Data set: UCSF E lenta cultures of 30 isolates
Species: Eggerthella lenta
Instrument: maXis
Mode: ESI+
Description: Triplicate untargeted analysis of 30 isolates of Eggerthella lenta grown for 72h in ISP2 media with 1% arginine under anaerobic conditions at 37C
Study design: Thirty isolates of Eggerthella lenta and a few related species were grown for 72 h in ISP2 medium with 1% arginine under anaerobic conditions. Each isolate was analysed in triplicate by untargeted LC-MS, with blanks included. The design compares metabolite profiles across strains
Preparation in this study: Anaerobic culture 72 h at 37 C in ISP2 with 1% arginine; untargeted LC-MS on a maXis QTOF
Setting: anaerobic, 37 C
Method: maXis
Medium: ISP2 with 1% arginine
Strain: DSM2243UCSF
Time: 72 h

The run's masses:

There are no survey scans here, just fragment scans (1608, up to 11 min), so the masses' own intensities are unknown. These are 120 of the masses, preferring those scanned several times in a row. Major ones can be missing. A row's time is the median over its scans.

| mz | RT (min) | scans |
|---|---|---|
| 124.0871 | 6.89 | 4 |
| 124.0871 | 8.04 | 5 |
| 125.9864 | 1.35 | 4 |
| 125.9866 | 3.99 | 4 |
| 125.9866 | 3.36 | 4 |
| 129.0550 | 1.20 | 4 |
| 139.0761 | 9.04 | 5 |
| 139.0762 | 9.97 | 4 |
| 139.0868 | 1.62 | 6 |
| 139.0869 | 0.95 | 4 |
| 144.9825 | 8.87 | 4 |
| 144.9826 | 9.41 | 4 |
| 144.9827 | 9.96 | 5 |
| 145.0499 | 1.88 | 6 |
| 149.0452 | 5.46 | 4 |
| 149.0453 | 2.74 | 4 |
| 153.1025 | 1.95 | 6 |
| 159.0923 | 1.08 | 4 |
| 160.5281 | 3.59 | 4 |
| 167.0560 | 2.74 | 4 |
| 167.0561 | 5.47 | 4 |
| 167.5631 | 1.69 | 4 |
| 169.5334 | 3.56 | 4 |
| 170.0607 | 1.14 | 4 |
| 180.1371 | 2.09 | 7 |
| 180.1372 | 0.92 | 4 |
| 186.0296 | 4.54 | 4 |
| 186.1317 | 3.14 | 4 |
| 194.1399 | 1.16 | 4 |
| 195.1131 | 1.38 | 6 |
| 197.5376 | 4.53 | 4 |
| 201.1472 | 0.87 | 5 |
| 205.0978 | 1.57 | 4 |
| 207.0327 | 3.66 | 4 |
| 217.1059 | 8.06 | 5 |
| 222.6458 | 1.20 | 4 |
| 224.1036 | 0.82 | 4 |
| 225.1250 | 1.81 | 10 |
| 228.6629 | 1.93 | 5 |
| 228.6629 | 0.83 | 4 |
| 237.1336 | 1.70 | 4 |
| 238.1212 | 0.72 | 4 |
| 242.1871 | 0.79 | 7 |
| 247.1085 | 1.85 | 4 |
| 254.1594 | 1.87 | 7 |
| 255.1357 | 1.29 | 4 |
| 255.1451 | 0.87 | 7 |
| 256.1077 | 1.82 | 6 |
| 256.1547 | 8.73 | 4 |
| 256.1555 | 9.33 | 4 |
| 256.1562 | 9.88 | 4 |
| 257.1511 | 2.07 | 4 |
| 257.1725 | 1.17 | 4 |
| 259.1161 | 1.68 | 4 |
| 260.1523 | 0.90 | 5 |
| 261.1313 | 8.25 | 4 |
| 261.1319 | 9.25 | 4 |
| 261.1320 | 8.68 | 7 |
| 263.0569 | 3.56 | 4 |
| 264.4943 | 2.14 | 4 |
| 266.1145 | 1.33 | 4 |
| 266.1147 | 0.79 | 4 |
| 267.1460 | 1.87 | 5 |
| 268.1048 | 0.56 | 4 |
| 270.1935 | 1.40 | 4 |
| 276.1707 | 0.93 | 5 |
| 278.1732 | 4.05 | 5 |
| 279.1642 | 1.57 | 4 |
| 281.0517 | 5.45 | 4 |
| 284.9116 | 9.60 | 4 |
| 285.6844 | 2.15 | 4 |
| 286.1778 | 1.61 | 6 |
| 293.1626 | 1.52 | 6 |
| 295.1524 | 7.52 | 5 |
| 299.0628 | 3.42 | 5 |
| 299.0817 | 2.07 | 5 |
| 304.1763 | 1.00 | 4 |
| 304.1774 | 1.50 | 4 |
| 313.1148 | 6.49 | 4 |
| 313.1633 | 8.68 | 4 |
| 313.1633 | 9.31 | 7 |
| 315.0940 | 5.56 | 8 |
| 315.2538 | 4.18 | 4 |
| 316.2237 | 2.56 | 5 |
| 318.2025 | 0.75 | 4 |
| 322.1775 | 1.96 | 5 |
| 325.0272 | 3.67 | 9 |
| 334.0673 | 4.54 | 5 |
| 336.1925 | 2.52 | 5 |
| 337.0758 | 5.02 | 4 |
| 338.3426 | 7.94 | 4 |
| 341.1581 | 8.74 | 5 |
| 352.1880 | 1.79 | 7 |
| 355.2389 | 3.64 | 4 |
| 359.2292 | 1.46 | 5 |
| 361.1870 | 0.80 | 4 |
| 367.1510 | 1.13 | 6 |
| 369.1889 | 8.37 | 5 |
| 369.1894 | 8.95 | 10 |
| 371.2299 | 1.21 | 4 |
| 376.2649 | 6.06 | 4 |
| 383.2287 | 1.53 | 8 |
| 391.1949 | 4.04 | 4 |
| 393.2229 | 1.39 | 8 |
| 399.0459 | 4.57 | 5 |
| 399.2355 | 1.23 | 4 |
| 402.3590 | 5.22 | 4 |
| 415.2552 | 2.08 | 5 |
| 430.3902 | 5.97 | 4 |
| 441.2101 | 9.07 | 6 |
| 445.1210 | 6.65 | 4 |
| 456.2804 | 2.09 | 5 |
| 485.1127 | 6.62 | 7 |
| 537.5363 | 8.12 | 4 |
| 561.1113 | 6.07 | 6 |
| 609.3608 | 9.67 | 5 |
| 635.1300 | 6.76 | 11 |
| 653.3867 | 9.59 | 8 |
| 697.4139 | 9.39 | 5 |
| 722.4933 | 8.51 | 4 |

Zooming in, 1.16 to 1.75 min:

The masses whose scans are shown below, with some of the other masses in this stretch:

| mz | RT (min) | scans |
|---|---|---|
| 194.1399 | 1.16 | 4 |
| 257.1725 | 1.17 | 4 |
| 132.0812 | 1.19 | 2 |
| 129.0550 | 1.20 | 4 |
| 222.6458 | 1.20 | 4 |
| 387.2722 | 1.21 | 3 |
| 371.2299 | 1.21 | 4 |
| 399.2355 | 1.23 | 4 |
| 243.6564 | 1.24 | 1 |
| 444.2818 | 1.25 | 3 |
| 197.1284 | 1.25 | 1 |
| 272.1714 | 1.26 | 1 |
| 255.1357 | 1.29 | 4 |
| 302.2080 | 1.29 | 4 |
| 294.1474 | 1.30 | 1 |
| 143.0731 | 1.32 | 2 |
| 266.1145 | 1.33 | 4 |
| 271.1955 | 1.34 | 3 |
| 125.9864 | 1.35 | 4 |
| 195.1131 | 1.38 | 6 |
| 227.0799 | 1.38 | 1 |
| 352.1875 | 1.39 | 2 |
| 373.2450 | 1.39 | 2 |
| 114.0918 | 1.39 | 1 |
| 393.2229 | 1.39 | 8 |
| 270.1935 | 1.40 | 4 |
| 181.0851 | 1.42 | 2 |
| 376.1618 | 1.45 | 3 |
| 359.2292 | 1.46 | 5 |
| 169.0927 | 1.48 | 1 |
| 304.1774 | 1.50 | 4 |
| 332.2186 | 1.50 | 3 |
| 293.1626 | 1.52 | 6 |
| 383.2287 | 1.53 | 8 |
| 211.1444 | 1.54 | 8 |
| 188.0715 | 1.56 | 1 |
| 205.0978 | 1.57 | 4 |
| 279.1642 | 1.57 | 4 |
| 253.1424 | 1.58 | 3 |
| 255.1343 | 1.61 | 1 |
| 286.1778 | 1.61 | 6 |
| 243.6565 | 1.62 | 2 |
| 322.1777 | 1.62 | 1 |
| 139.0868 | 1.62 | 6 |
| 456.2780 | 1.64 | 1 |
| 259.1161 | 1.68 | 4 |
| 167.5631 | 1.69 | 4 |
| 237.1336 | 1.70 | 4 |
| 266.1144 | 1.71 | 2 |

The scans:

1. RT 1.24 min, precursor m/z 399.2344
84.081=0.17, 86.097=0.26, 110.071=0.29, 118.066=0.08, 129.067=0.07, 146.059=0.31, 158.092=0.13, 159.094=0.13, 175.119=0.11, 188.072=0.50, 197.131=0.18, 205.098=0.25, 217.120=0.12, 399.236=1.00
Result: Assigned product ions: 205.098 C11H13N2O2+, 188.072 C11H10NO2+, 110.071 C5H8N3+, 86.097 C5H12N+. Tentatively Pyroglutamylisoleucylarginine, CCC(C)C(NC(=O)C1CCC(=O)N1)C(=O)NC(CCCN=C(N)N)C(=O)O or a related isomer (C17H30N6O5, [M+H]+). Estimated probability 0.63.

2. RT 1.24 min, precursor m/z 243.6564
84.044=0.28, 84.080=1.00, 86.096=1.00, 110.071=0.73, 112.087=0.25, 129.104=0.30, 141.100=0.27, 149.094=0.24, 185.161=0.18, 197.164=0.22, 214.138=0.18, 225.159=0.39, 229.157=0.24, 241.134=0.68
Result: No formula scored well. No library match.

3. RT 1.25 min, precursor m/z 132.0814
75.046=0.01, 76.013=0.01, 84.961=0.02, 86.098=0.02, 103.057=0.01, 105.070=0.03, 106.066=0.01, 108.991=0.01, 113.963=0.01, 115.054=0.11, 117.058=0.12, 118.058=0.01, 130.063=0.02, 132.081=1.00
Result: Mass differences fit NH3 to 115.054, HCN to 105.070. The ion is C9H10N+. This scan alone may not settle the call. Estimated probability 0.98.

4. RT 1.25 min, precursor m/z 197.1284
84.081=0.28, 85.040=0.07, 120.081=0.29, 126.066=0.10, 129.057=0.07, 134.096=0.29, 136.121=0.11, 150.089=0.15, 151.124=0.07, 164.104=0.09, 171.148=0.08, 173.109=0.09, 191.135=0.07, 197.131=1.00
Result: Candidate ion formulas, none certain: C10H17N2O2+, score 0.53. Under C10H17N2O2+: assigned ions: 151.124 C9H15N2+, 134.096 C9H12N+, 120.081 C8H10N+, 85.040 C3H5N2O+, 84.081 C5H10N+. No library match.

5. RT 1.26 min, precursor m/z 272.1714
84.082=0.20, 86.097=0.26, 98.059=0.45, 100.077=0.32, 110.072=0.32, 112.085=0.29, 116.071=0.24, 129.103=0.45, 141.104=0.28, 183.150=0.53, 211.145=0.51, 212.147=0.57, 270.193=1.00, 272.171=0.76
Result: Ion formula probably C11H22N5O3+. This scan alone may not settle the call.

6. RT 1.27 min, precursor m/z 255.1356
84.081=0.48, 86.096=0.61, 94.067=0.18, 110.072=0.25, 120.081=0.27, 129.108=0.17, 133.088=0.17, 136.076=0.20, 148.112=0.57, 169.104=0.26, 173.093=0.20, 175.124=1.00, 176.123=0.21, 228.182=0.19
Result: Peaks explained: 175.124 C11H15N2+, 148.112 C10H14N+, 86.096 C5H12N+. Ion formula probably C12H19N2O4+. Estimated probability 0.77.

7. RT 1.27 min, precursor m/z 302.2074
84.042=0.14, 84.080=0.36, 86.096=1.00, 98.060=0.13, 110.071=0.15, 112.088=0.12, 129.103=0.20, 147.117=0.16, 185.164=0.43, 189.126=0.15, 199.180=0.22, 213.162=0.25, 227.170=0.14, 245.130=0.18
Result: Likely formula C14H27N3O4 ([M+H]+, ion C14H28N3O4+). This scan alone may not settle the call. Estimated probability 0.72.
Structure candidates for C14H27N3O4 [M+H]+, most likely first: Leu-Ile-Gly, CCC(C)C(NC(=O)C(N)CC(C)C)C(=O)NCC(=O)O 0.12; Leu-Val-Ala, CC(C)CC(N)C(=O)NC(C(=O)NC(C)C(=O)O)C(C)C 0.05; Ile-Gly-Ile, CCC(C)C(N)C(=O)NCC(=O)NC(C(=O)O)C(C)CC 0.03; Val-Ile-Ala, CCC(C)C(NC(=O)C(N)C(C)C)C(=O)NC(C)C(=O)O 0.03; not listed 0.77

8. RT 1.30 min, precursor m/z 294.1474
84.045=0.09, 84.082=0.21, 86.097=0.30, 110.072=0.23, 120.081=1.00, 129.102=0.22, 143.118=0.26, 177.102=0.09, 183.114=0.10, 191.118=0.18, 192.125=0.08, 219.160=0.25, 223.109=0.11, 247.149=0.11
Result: Assigned ions: 223.109 C14H16NaO+, 120.081 C8H10N+, 86.097 C5H12N+, 84.082 C5H10N+, 84.045 C4H6NO+. Ion formula probably C17H21NNaO2+. Estimated probability 0.69.

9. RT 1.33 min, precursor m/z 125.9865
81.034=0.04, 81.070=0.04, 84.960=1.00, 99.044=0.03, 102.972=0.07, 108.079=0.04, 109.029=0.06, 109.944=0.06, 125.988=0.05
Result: Reads as calcium adduct ion (CaC3H4NO2+). Estimated probability 0.65.

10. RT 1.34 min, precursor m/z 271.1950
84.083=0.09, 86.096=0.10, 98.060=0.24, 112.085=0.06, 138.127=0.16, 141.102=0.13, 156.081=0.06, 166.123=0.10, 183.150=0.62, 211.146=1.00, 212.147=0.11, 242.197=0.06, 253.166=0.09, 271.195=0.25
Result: By mass alone: 86.096 C5H12N+. No formula scored well. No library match.

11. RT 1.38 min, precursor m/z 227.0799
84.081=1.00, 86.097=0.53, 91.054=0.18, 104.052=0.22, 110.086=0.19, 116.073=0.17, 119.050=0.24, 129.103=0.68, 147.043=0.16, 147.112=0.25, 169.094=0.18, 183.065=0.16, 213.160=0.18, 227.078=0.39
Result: Mass differences fit H3PO4 to 129.103. By mass alone: 129.103 C6H13N2O+, 91.054 C7H7+, 86.097 C5H12N+, 84.081 C5H10N+. No formula scored well. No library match.

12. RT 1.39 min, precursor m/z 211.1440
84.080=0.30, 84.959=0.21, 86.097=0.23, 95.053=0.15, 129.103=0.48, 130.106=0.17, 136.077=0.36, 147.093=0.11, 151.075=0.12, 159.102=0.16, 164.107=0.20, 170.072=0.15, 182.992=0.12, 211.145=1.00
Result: Ion formula probably C11H19N2O2+.

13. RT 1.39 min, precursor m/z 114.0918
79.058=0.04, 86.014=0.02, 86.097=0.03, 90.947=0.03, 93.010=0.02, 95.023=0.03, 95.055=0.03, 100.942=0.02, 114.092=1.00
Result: Mass differences fit CO to 86.097. Likely formula C6H11NO ([M+H]+, ion C6H12NO+).

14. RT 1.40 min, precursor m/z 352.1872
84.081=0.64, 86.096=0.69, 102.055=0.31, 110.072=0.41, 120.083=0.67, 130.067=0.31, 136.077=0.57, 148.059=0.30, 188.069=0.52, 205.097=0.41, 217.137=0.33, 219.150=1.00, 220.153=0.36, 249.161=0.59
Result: Fragments: 219.150 C13H19N2O+, 86.096 C5H12N+, 84.081 C5H10N+. Ion formula probably C17H26N3O5+. Estimated probability 0.56.
Structure candidates for C17H25N3O5 [M+H]+, most likely first: Tyr-Leu-Gly, CC(C)CC(NC(=O)C(N)Cc1ccc(O)cc1)C(=O)NCC(=O)O 0.14; Leu-Tyr-Gly, CC(C)CC(N)C(=O)NC(Cc1ccc(O)cc1)C(=O)NCC(=O)O 0.07; Tyr-Ile-Gly, CCC(C)C(NC(=O)C(N)Cc1ccc(O)cc1)C(=O)NCC(=O)O 0.05; Ile-Tyr-Gly, CCC(C)C(N)C(=O)NC(Cc1ccc(O)cc1)C(=O)NCC(=O)O 0.04; not listed 0.70

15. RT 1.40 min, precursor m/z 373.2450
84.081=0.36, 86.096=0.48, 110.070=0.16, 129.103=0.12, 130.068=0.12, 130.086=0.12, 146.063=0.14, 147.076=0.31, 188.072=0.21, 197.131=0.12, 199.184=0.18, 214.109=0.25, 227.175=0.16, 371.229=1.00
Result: Likely formula C17H32N4O5 ([M+H]+, ion C17H33N4O5+). Estimated probability 0.77.

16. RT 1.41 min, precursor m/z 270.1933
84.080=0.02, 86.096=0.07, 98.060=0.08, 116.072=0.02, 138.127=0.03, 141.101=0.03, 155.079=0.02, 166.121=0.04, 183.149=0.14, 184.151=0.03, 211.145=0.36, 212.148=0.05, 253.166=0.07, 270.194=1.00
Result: Mass differences fit NH3 to 253.166. Tentatively cyclo(L-Leu-Arg), CC(C)CC1NC(=O)C(CCCNC(=N)N)NC1=O or a related isomer (C12H23N5O2, [M+H]+). Estimated probability 0.51. Likely class: Carboxylic acids and derivatives.
Structure candidates for C12H23N5O2 [M+H]+, most likely first: cyclo(L-Leu-Arg), CC(C)CC1NC(=O)C(CCCNC(=N)N)NC1=O 0.44; CCC(C)C1NC(=O)C(CCCNC(=N)N)NC1=O (in silico) 0.07; not listed 0.49

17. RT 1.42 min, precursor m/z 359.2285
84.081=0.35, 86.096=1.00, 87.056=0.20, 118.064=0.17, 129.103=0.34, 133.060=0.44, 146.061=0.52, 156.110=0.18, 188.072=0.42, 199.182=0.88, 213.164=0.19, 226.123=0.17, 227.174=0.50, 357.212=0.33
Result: Ion formula probably C16H31N4O5+. Estimated probability 0.57.
Structure candidates for C16H30N4O5 [M+H]+, most likely first: Ile-Ile-Asn, CCC(C)C(N)C(=O)NC(C(=O)NC(CC(N)=O)C(=O)O)C(C)CC 0.18; Ile-Leu-Asn, CCC(C)C(N)C(=O)NC(CC(C)C)C(=O)NC(CC(N)=O)C(=O)O 0.11; Leu-Ile-Asn, CCC(C)C(NC(=O)C(N)CC(C)C)C(=O)NC(CC(N)=O)C(=O)O 0.06; Leu-Leu-Asn, CC(C)CC(N)C(=O)NC(CC(C)C)C(=O)NC(CC(N)=O)C(=O)O 0.03; not listed 0.62

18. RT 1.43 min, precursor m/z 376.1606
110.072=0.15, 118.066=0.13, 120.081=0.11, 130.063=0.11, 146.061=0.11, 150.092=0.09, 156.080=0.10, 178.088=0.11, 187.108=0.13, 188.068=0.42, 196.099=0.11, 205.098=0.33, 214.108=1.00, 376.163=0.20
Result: Mass differences fit C6H10O5 to 214.108. By mass alone: 156.080 C11H10N+, 150.092 C9H12NO+, 120.081 C8H10N+, 118.066 C8H8N+. No formula scored well. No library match.

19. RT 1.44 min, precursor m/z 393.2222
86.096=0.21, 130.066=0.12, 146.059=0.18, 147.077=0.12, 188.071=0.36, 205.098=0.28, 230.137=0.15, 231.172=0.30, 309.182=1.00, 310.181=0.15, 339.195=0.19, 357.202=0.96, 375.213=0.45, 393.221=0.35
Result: Mass differences fit H2O to 375.213, 2 H2O to 357.202. Ion formula probably C17H33N2O8+. This scan alone may not settle the call. Estimated probability 0.63.

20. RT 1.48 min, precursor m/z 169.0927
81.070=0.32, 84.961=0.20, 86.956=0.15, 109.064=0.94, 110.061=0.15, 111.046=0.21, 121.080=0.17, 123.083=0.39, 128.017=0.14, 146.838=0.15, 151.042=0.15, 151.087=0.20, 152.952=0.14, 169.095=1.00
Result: No formula scored well. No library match.

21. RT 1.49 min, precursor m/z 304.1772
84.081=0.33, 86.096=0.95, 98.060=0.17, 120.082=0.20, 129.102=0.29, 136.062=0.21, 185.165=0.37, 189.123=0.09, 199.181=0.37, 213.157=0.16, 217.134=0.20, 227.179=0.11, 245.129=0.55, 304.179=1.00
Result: Tentatively N=C(N)NCCCC1NC(=O)C(Cc2ccccc2)NC1=O or a related isomer (C15H21N5O2, [M+H]+). Estimated probability 0.68. Likely class: Carboxylic acids and derivatives. This scan alone may not settle the call.

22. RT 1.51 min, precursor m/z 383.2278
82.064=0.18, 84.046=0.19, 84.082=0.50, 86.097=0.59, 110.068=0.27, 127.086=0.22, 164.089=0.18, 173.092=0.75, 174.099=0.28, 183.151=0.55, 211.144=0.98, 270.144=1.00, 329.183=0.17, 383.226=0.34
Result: Ion formula probably C18H31N4O5+. This scan alone may not settle the call. Estimated probability 0.73.

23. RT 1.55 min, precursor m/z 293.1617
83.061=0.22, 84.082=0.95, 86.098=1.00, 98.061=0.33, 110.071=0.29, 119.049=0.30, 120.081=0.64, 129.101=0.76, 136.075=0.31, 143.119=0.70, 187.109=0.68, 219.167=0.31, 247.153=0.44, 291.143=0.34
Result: By mass alone: 143.119 C7H15N2O+, 120.081 C8H10N+, 84.082 C5H10N+, 83.061 C4H7N2+. No formula scored well. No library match.

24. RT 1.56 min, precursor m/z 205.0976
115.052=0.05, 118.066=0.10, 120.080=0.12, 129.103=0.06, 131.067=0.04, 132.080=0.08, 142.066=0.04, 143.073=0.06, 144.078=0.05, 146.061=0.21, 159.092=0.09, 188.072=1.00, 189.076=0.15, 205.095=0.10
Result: Mass differences fit NH3 to 188.072. [M+H]+ of C11H12N2O2, probably Tryptophan, NC(Cc1c[nH]c2ccccc12)C(=O)O. Estimated probability 0.81. Likely class: Indoles and derivatives. This scan alone may not settle the call.
Structure candidates for C11H12N2O2 [M+H]+, most likely first: Tryptophan, NC(Cc1c[nH]c2ccccc12)C(=O)O 0.81; not listed 0.19

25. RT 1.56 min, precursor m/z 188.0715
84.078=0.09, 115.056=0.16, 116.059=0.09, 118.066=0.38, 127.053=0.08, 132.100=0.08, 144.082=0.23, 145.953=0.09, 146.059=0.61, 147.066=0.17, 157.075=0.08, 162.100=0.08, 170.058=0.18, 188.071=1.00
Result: Comes out with scan 24, and together they fit one molecule, C11H12N2O2, as [M+H]+ there and [M+H-NH3]+ here. So this ion is probably C11H10NO2+.

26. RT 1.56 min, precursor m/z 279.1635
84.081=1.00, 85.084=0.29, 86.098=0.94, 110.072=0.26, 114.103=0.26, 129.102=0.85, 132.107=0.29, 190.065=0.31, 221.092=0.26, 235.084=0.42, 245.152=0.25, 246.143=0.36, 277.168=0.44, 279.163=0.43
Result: By mass alone: 86.098 C5H12N+, 84.081 C5H10N+. No formula scored well. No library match.

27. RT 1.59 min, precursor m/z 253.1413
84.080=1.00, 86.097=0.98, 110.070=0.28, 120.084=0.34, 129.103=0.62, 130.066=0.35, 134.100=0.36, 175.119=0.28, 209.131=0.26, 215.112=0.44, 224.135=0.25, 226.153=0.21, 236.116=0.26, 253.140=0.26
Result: Mass differences fit NH3 to 236.116. Fragment formulas: 129.103 C6H13N2O+, 86.097 C5H12N+, 84.080 C5H10N+. Ion formula probably C10H17N6O2+.

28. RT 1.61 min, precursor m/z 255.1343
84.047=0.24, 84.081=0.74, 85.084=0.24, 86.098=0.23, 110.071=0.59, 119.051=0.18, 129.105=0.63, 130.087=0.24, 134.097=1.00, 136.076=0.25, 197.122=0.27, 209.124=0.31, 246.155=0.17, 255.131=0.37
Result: Fragments: 134.097 C9H12N+, 84.081 C5H10N+. Ion formula probably C12H19N2O4+. Much of the strong signal is not assigned to this ion.

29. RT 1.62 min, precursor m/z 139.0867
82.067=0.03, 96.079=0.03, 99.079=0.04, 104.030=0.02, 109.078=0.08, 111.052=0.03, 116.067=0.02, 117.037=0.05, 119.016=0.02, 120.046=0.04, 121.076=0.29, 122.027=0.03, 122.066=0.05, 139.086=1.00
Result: Mass differences fit H2O to 121.076. Likely formula C7H10N2O ([M+H]+, ion C7H11N2O+).

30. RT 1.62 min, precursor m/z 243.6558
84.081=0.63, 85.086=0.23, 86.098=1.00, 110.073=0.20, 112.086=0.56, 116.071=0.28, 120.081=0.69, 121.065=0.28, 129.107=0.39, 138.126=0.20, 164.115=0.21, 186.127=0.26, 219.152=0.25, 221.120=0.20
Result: No formula scored well. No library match.

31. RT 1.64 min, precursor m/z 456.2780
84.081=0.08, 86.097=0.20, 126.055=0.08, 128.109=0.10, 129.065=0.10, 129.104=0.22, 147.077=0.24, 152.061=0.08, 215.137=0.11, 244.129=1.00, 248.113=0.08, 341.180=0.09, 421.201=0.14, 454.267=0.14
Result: By mass alone: 147.077 C5H11N2O3+, 86.097 C5H12N+, 84.081 C5H10N+. No formula scored well. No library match.

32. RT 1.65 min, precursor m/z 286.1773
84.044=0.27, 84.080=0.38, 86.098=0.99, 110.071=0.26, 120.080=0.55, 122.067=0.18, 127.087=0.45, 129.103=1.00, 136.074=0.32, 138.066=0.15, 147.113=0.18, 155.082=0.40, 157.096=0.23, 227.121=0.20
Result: Likely formula C13H23N3O4 ([M+H]+, ion C13H24N3O4+). This scan alone may not settle the call. Estimated probability 0.80.

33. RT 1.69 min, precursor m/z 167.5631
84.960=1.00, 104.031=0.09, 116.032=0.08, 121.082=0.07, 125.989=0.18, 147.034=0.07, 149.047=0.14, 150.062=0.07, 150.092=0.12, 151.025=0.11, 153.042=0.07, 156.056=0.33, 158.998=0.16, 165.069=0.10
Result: No formula scored well. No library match.

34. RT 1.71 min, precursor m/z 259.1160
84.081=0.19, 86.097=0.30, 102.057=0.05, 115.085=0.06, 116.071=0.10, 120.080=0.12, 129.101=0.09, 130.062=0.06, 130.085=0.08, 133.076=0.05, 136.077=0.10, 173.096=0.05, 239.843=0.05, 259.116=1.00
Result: By mass alone: 133.076 C8H9N2+, 116.071 C5H10NO2+, 86.097 C5H12N+, 84.081 C5H10N+. No formula scored well. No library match.

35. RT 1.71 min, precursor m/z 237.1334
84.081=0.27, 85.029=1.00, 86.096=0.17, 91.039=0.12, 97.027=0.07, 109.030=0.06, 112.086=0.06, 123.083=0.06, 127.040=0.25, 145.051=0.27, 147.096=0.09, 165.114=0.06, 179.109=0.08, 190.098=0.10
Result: By mass alone: 91.039 C3H7O3+, 86.096 C5H12N+, 84.081 C5H10N+. No formula scored well. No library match.

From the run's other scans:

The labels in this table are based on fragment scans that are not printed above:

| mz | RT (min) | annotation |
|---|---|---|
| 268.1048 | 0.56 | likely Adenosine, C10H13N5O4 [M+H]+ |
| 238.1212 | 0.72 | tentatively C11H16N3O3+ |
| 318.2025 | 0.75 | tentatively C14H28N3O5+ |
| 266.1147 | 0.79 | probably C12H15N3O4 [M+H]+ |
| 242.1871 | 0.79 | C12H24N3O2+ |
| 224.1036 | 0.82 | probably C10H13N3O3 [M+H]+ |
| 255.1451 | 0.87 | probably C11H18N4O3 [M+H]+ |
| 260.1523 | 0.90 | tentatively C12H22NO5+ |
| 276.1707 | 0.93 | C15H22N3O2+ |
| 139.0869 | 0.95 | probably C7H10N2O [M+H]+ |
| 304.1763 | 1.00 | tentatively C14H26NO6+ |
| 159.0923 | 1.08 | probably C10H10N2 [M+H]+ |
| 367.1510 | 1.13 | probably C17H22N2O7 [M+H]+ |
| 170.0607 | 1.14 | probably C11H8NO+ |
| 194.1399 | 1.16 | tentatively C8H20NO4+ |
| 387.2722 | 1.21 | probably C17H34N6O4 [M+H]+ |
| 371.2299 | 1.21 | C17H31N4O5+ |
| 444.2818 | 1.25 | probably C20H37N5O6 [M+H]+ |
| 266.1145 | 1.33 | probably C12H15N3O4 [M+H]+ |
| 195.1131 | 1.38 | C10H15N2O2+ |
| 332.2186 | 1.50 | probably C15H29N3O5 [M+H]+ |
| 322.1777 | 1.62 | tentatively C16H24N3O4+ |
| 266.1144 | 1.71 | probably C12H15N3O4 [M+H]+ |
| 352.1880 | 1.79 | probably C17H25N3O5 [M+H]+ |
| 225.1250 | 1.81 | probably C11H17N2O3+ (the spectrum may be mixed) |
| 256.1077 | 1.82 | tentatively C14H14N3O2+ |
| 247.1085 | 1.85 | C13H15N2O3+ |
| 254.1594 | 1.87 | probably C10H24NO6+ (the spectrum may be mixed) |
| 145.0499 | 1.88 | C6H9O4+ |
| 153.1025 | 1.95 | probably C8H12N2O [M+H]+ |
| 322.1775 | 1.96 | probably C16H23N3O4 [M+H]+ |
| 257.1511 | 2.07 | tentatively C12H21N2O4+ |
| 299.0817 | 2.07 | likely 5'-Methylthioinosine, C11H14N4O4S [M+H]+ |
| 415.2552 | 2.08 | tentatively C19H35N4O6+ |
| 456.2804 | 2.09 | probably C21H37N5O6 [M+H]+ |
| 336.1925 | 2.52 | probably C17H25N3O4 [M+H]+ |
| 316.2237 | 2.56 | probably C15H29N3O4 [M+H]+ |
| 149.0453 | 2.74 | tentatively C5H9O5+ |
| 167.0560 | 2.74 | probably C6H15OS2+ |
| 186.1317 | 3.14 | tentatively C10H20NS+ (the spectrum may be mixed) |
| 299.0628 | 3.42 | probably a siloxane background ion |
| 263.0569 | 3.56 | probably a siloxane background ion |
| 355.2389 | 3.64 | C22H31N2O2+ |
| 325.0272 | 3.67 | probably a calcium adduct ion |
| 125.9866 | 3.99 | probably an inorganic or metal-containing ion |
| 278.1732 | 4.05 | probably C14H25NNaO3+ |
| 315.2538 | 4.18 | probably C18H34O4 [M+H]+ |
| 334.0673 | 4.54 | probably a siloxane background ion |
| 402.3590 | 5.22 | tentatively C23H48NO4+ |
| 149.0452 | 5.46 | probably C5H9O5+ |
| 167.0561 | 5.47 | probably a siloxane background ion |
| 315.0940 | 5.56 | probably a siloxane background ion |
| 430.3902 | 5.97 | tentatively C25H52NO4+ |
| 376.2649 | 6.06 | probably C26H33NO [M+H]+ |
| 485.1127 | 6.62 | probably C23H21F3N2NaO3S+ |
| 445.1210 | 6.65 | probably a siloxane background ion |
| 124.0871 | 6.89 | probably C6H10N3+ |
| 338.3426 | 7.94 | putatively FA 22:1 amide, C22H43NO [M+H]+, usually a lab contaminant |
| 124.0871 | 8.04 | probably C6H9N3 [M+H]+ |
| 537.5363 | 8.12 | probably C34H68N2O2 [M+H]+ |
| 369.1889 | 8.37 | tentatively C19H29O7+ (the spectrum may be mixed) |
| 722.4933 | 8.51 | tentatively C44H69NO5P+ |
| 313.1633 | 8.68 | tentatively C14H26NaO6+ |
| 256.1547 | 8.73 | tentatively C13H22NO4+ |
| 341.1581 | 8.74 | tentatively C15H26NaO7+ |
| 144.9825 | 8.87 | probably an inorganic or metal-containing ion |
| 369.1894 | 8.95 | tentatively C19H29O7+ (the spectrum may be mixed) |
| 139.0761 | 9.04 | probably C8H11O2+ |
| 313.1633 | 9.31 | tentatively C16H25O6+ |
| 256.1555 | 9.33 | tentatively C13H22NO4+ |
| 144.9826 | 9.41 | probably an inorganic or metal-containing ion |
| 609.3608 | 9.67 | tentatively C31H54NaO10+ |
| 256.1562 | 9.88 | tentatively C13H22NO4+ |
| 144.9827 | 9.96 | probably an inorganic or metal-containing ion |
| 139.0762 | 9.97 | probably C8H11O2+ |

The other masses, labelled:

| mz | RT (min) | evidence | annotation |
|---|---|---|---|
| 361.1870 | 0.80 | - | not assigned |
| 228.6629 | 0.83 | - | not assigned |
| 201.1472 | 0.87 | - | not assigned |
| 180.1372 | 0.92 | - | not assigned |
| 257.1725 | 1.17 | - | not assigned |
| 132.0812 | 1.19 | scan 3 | probably C9H10N+ |
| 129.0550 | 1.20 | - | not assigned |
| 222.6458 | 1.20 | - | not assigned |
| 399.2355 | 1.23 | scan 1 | tentatively Pyroglutamylisoleucylarginine or an isomer, C17H30N6O5 [M+H]+ |
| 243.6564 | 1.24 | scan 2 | not assigned |
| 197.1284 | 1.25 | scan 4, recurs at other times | not assigned (perhaps background, or a peak's tail) |
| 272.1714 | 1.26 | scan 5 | tentatively C11H22N5O3+ |
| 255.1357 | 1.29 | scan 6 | tentatively C12H19N2O4+ |
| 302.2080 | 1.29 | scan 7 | probably C14H27N3O4 [M+H]+ |
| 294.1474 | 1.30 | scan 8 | tentatively C17H21NNaO2+ |
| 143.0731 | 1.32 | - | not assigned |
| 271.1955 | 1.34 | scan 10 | not assigned |
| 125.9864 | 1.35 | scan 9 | probably a calcium adduct ion |
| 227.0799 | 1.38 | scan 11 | not assigned |
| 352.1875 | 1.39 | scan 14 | tentatively C17H26N3O5+ |
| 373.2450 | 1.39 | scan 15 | probably C17H32N4O5 [M+H]+ |
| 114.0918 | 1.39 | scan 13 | probably C6H11NO [M+H]+ |
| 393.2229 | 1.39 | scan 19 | tentatively C17H33N2O8+ |
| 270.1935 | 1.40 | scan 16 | tentatively cyclo(L-Leu-Arg) or an isomer, C12H23N5O2 [M+H]+ |
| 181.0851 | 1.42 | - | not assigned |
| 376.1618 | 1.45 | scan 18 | not assigned |
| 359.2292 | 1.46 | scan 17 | tentatively C16H31N4O5+ |
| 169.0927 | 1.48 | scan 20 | not assigned |
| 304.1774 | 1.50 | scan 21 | tentatively N=C(N)NCCCC1NC(=O)C(Cc2ccccc2)NC1=O or an isomer, C15H21N5O2 [M+H]+ |
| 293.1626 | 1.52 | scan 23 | not assigned |
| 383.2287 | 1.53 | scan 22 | tentatively C18H31N4O5+ |
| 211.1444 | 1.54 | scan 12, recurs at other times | tentatively C11H19N2O2+ (perhaps background, or a peak's tail) |
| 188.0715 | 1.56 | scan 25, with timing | probably [M+H-NH3]+ of the molecule that gives 205.0978 (likely Tryptophan) |
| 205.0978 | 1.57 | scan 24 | likely Tryptophan, C11H12N2O2 [M+H]+ |
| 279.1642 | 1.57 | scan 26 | not assigned |
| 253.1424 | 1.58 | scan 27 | tentatively C10H17N6O2+ |
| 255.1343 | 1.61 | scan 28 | tentatively C12H19N2O4+ (the spectrum may be mixed) |
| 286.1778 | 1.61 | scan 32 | probably C13H23N3O4 [M+H]+ |
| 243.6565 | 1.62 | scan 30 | not assigned |
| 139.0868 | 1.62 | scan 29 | probably C7H10N2O [M+H]+ |
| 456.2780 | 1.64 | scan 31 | not assigned |
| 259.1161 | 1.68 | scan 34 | not assigned |
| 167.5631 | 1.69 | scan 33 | not assigned |
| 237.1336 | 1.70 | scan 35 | not assigned |
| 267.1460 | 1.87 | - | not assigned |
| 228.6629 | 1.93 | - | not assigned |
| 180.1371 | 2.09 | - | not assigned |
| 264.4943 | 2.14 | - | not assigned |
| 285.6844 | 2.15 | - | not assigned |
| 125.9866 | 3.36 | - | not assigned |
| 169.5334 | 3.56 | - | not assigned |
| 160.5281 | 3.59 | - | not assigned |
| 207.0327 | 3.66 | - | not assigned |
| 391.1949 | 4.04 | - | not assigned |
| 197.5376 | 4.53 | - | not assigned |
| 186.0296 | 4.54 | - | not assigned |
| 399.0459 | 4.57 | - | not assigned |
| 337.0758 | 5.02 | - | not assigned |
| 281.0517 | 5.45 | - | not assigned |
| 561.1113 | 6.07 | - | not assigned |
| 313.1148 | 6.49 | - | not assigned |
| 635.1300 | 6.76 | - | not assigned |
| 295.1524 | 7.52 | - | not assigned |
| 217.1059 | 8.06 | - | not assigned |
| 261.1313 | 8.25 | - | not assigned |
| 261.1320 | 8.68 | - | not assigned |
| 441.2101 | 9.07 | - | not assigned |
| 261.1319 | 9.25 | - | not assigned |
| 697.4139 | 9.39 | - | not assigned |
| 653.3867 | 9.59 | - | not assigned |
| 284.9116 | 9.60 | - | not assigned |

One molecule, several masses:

- At 1.57 min, 2 masses probably come from one molecule, likely Tryptophan (C11H12N2O2): 205.0978 [M+H]+ and 188.0715 [M+H-NH3]+.